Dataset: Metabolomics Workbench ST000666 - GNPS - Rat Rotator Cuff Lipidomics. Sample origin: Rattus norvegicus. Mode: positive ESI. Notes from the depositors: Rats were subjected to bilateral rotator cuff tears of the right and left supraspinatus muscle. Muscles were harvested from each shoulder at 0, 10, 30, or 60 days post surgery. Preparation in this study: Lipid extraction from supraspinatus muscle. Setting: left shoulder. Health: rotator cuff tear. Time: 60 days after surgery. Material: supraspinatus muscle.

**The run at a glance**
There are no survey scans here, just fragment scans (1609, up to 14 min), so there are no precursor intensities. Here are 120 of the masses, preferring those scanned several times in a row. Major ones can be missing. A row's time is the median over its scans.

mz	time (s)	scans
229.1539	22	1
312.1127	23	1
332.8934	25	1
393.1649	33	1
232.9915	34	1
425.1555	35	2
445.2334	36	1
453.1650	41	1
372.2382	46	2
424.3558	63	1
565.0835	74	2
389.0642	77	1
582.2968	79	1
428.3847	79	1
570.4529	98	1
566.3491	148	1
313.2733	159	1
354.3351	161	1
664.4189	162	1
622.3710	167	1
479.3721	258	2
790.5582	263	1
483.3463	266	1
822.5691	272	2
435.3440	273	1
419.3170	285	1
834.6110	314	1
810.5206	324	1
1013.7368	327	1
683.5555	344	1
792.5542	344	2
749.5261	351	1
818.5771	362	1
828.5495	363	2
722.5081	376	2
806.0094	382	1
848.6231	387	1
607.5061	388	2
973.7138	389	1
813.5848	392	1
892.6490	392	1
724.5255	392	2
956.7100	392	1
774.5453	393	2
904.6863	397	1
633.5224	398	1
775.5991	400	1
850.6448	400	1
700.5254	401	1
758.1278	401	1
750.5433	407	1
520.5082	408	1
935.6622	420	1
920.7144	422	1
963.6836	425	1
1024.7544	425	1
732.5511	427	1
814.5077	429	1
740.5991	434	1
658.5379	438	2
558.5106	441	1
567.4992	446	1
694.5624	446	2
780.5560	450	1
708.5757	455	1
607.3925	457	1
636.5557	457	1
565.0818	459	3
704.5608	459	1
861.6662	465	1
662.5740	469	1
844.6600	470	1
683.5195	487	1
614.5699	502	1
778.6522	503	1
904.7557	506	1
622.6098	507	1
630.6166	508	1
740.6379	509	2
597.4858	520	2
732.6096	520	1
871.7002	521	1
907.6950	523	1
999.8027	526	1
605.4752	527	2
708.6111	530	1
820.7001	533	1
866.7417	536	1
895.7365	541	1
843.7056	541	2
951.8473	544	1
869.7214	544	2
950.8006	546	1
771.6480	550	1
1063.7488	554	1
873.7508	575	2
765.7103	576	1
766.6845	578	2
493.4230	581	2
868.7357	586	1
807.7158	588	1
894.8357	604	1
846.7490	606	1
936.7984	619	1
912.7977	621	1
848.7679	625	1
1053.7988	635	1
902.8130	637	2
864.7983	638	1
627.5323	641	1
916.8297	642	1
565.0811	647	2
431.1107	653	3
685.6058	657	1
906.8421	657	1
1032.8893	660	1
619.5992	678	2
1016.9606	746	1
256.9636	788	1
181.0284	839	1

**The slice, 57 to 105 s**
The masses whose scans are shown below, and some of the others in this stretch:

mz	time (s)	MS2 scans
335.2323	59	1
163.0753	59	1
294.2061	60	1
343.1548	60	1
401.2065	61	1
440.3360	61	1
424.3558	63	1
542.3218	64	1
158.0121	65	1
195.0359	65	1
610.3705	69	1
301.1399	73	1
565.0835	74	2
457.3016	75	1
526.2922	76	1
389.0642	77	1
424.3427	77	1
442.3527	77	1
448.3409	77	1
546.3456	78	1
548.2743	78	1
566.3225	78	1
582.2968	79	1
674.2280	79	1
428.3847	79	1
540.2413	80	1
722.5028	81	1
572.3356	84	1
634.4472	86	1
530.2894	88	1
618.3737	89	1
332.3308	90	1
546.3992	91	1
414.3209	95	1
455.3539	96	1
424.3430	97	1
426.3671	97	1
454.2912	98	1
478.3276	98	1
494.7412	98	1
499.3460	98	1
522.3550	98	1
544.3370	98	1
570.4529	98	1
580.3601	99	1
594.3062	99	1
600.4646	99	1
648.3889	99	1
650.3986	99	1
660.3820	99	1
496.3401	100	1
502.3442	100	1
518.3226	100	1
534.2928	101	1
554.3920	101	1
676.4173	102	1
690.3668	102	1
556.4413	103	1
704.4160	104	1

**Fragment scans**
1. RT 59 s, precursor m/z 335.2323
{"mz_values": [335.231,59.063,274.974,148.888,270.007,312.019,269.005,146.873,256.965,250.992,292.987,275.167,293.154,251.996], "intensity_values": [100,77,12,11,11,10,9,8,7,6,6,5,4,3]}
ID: The ion is C19H31N2O3+. This ion alone may not settle the call.

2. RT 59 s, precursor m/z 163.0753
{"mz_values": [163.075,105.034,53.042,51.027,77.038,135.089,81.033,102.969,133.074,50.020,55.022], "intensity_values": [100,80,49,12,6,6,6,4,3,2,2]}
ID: Tentative composition C10H11O2+. May be an in-source fragment.
Fragment ions:
- 77.038: C6H5+ (C4H6O2 lost)
- 81.033: C5H5O+ (C5H6O lost)
- 105.034: C7H5O+ (C3H6O lost)
- 163.075: C10H11O2+ (precursor)

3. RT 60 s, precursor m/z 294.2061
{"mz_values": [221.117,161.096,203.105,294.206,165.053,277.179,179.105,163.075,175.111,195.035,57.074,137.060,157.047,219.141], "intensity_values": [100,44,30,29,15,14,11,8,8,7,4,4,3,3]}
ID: The ion is C17H28NO3+. Likely class: Benzene and substituted derivatives.
Fragment ions:
- 161.096: C11H13O+
- 163.075: C10H11O2+
- 175.111: C12H15O+
- 221.117: C13H17O3+ (C4H11N lost)
- 277.179: C17H25O3+ (NH3 lost)
- 294.206: C17H28NO3+ (precursor)

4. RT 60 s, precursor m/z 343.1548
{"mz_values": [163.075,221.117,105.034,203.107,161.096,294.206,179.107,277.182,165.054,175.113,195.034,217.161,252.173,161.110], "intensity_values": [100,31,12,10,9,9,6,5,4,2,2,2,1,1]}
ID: Tentatively Di(propylene glycol) dibenzoate, CC(COCC(C)OC(=O)c1ccccc1)OC(=O)c1ccccc1 (C20H22O5, [M+H]+).
Fragment ions:
- 105.034: C7H5O+
- 161.096: C11H13O+
- 163.075: C10H11O2+
- 179.107: C11H15O2+
- 203.107: C13H15O2+
- 221.117: C13H17O3+
Structure candidates for C20H22O5 [M+H]+, most likely first:
- Di(propylene glycol) dibenzoate, CC(COCC(C)OC(=O)c1ccccc1)OC(=O)c1ccccc1: 0.61
- 2-(2-benzoyloxypropoxy)propyl benzoate, CC(COC(=O)c1ccccc1)OCC(C)OC(=O)c1ccccc1: 0.14
- not listed: 0.25

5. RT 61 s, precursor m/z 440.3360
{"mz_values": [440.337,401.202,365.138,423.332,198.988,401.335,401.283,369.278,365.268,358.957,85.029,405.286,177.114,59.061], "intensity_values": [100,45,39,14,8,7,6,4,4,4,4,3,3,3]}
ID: Low-mass fragments fit 85.029 C4H5O2+, 59.061 C2H7N2+. Formula: undetermined. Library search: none.

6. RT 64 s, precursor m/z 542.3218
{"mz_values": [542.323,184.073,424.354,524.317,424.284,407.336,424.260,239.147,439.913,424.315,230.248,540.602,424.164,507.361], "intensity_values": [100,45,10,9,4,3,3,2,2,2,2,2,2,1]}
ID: Probably LPC 20:5, C28H48NO7P, as [M+H]+.
Fragment ions:
- 184.073: C5H15NO4P+
- 230.248: C14H32NO+
- 424.260: C23H39NO4P+
- 524.317: C28H47NO6P+ (H2O lost)
- 542.323: C28H49NO7P+ (precursor)

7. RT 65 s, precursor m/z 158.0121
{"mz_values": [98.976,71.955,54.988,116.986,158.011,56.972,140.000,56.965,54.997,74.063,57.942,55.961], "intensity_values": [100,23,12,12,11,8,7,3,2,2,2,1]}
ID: Reads as inorganic or metal-containing ion.

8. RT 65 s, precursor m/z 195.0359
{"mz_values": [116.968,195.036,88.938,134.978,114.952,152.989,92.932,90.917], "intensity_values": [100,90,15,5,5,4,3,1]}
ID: Reads as inorganic or metal-containing ion.

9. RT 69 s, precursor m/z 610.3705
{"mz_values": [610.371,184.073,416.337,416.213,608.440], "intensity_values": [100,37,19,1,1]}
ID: Probably PC 21:1;O2, C29H56NO10P, as [M+H]+.
Fragment ions:
- 184.073: C5H15NO4P+
- 416.337: C23H46NO5+
- 610.371: C29H57NO10P+ (precursor)

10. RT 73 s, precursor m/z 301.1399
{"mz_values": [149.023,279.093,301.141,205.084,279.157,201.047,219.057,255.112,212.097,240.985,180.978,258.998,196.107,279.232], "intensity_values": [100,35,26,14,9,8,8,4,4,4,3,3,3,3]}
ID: Tentative composition C16H22NaO4+. This scan alone may not settle the call.
Fragment ions:
- 149.023: C8H5O3+
- 205.084: C10H14NaO3+ (C6H8O lost)
- 301.141: C16H22NaO4+ (precursor)

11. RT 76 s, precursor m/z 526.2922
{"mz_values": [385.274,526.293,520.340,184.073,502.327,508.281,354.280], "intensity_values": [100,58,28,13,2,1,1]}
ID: The ion is C27H45NO7P+. Likely class: Glycerophospholipids.
Fragment ions:
- 184.073: C5H15NO4P+
- 385.274: C25H37O3+
- 526.293: C27H45NO7P+ (precursor)

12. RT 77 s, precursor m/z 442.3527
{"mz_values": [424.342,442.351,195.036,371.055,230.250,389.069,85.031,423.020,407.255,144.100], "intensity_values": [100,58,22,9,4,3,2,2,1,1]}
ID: Mass differences fit H2O to 424.342. Candidate ion formulas, none certain: C25H48NO5+ 0.86. If right, neutral C25H47NO5, [M+H]+. Assuming C25H48NO5+: assigned product ions: 424.342 C25H46NO4+, 230.250 C14H32NO+. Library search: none.

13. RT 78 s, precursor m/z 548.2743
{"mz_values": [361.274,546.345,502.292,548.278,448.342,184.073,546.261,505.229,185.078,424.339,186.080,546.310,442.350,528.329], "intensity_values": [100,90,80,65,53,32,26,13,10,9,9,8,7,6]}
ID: Tentative composition C27H44NNaO7P+. This ion alone may not settle the call.

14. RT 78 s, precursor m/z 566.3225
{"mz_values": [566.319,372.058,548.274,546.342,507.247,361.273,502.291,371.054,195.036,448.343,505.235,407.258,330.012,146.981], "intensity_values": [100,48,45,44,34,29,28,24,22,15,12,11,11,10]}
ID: The ion is C28H50NNaO7P+. This scan alone may not settle the call.

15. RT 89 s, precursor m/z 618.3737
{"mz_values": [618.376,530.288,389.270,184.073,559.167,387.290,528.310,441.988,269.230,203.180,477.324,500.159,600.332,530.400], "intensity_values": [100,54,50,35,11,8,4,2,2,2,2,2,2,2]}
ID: Candidate ion formulas, none certain: C31H57NO9P+ 0.16. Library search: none.

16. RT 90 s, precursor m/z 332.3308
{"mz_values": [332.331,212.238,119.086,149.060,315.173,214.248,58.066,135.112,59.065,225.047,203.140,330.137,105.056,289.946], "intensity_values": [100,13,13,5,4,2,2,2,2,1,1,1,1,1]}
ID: Tentatively Benzyl-dimethyl-tetradecylammonium, CCCCCCCCCCCCCC[N+](C)(C)Cc1ccccc1 or a related isomer (C23H42N, [M]+). Likely class: Benzene and substituted derivatives. This scan alone may not settle the call.
Fragment ions:
- 119.086: C9H11+
- 212.238: C14H30N+
- 332.331: C23H42N+ (precursor)
Structure candidates for C23H42N [M]+, most likely first:
- Benzyl-dimethyl-tetradecylammonium, CCCCCCCCCCCCCC[N+](C)(C)Cc1ccccc1: 0.14
- dodecyl-[(3-ethylphenyl)methyl]-dimethylazanium, CCCCCCCCCCCC[N+](C)(C)Cc1cccc(CC)c1: 0.06
- dodecyl-[(4-ethylphenyl)methyl]-dimethylazanium, CCCCCCCCCCCC[N+](C)(C)Cc1ccc(CC)cc1: 0.03
- not listed: 0.77

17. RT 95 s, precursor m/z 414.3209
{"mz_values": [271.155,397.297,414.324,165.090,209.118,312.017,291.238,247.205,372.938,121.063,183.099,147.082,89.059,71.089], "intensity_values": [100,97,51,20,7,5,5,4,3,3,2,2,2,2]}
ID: Mass differences fit NH3 to 397.297. Candidate ion formulas, none certain: C23H44NO5+ 0.86. Assuming C23H44NO5+: fragments: 397.297 C23H41O5+, 271.155 C14H23O5+, 209.118 C12H17O3+, 165.090 C10H13O2+. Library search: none.

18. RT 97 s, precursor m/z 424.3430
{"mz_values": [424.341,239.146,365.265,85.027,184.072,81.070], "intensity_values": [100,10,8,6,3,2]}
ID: Tentative composition C25H46NO4+.

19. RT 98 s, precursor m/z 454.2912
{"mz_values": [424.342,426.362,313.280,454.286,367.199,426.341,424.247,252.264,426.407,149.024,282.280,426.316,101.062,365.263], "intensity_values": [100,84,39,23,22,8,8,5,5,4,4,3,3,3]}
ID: The ion is C21H45NO7P+. This scan alone may not settle the call. Some main peaks are unassigned, so the spectrum may be mixed.

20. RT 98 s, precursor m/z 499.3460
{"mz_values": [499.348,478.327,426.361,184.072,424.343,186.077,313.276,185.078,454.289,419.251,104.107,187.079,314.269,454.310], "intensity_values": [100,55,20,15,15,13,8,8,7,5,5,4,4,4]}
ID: Mass differences fit C2H7N to 454.289. Low-mass fragments fit 104.107 C5H14NO+. Formula: undetermined. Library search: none.

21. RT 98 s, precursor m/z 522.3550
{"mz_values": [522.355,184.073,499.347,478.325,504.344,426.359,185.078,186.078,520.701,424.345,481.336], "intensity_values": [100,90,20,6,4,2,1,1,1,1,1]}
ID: The ion is C26H53NO7P+. Likely class: Glycerophospholipids.
Fragment ions:
- 184.073: C5H15NO4P+
- 522.355: C26H53NO7P+ (precursor)

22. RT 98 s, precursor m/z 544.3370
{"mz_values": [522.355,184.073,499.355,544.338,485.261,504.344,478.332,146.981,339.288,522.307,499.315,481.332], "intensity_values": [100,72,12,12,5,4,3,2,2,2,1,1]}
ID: The ion is C26H52NNaO7P+. Some main peaks are unassigned, so the spectrum may be mixed.

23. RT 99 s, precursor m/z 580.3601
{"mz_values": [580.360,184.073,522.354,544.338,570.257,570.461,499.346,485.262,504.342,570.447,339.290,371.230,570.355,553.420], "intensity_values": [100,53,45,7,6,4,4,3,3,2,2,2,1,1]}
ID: Mass differences fit 2 H2O to 544.338. Candidate ion formulas, none certain: C28H55NO9P+ 0.27; C35H50NO6+ 0.08. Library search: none.

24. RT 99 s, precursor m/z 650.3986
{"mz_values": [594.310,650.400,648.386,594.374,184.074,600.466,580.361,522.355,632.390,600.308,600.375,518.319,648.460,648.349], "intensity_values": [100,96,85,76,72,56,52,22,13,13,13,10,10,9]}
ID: The ion is C32H61NO10P+. This scan alone may not settle the call.

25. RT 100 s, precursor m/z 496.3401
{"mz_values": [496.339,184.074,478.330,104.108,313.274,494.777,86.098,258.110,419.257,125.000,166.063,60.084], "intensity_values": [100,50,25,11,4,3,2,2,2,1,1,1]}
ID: [M+H]+ of LPC 16:0, C24H50NO7P (rule-based lipid annotation).
Fragment ions:
- 104.108: C5H14NO+
- 184.074: C5H15NO4P+
- 313.274: C19H37O3+
- 478.330: C24H49NO6P+ (H2O lost)
- 496.339: C24H51NO7P+ (precursor)

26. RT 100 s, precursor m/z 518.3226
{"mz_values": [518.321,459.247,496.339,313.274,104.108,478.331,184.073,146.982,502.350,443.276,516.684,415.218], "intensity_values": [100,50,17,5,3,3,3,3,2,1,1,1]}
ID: Elutes with scan 25, and together they fit one molecule, C24H50NO7P, as [M+H]+ there and [M+Na]+ here. Probably LPC 16:0, C24H50NO7P, as [M+Na]+.
Fragment ions:
- 104.108: C5H14NO+
- 146.982: C2H5NaO4P+
- 313.274: C19H37O3+
- 459.247: C21H41NaO7P+ (C3H9N lost)
- 478.331: C24H49NO6P+ (HNaO lost)
- 518.321: C24H50NNaO7P+ (precursor)

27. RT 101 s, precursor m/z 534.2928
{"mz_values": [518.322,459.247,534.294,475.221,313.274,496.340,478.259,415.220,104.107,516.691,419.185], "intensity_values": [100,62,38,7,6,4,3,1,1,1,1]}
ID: Appears at about the same time as scan 25, and together they fit one molecule, C24H50NO7P, as [M+H]+ there and [M+K]+ here. The ion is then C24H50KNO7P+.

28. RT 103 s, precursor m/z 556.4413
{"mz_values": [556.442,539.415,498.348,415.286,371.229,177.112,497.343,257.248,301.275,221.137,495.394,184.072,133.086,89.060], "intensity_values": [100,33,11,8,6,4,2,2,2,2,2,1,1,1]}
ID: Likely Octaethylene glycol monododecyl ether, CCCCCCCCCCCCOCCOCCOCCOCCOCCOCCOCCOCCO or a close isomer (C28H58O9, [M+NH4]+). Likely class: Organooxygen compounds.
Fragment ions:
- 177.112: C8H17O4+
- 221.137: C10H21O5+
- 257.248: C16H33O2+
- 301.275: C18H37O3+
- 371.229: C16H35O9+
- 539.415: C28H59O9+ (NH3 lost)
- 556.442: C28H62NO9+ (precursor)

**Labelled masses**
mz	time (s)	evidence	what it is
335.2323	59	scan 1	probably C19H31N2O3+
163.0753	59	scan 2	tentatively C10H11O2+
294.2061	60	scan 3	C17H28NO3+
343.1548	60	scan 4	tentatively Di(propylene glycol) dibenzoate, C20H22O5 [M+H]+, usually a lab contaminant
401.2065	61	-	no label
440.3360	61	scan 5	no label
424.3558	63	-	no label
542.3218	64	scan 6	likely LPC 20:5, C28H48NO7P [M+H]+
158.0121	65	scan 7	probably an inorganic or metal-containing ion
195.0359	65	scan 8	probably an inorganic or metal-containing ion
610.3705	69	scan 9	likely PC 21:1;O2, C29H56NO10P [M+H]+
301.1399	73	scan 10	tentatively C16H22NaO4+
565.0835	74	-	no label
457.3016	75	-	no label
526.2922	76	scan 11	C27H45NO7P+
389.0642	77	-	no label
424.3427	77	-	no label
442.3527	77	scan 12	no label
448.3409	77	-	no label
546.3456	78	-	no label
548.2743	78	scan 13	tentatively C27H44NNaO7P+
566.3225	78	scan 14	probably C28H50NNaO7P+
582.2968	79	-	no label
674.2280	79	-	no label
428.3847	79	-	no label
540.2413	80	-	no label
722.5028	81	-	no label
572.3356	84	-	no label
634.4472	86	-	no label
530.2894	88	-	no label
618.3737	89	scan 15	no label
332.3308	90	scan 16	tentatively Benzyl-dimethyl-tetradecylammonium or an isomer, C23H42N [M]+, usually a lab contaminant
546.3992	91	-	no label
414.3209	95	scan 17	no label
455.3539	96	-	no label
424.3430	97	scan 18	tentatively C25H46NO4+
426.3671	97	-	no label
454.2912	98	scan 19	probably C21H45NO7P+ (the spectrum may be mixed)
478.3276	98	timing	probably [M+H-H2O]+ of the molecule that gives 496.3401 (LPC 16:0)
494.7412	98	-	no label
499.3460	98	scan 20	no label
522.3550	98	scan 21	C26H53NO7P+
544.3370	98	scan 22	probably C26H52NNaO7P+ (the spectrum may be mixed)
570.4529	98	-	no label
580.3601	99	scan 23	no label
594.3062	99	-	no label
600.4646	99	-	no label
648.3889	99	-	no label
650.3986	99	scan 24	probably C32H61NO10P+
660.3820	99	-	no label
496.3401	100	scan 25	LPC 16:0, C24H50NO7P [M+H]+
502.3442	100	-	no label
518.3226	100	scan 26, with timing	probably [M+Na]+ of the molecule that gives 496.3401 (LPC 16:0)
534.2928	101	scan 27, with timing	probably [M+K]+ of the molecule that gives 496.3401 (LPC 16:0)
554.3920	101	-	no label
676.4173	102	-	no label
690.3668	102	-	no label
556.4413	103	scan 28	likely Octaethylene glycol monododecyl ether or an isomer, C28H58O9 [M+NH4]+, usually a lab contaminant
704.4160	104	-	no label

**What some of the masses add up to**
- At 100 s, 4 masses probably come from one molecule, LPC 16:0 (C24H50NO7P): 496.3401 [M+H]+, 518.3226 [M+Na]+, 534.2928 [M+K]+ and 478.3276 [M+H-H2O]+.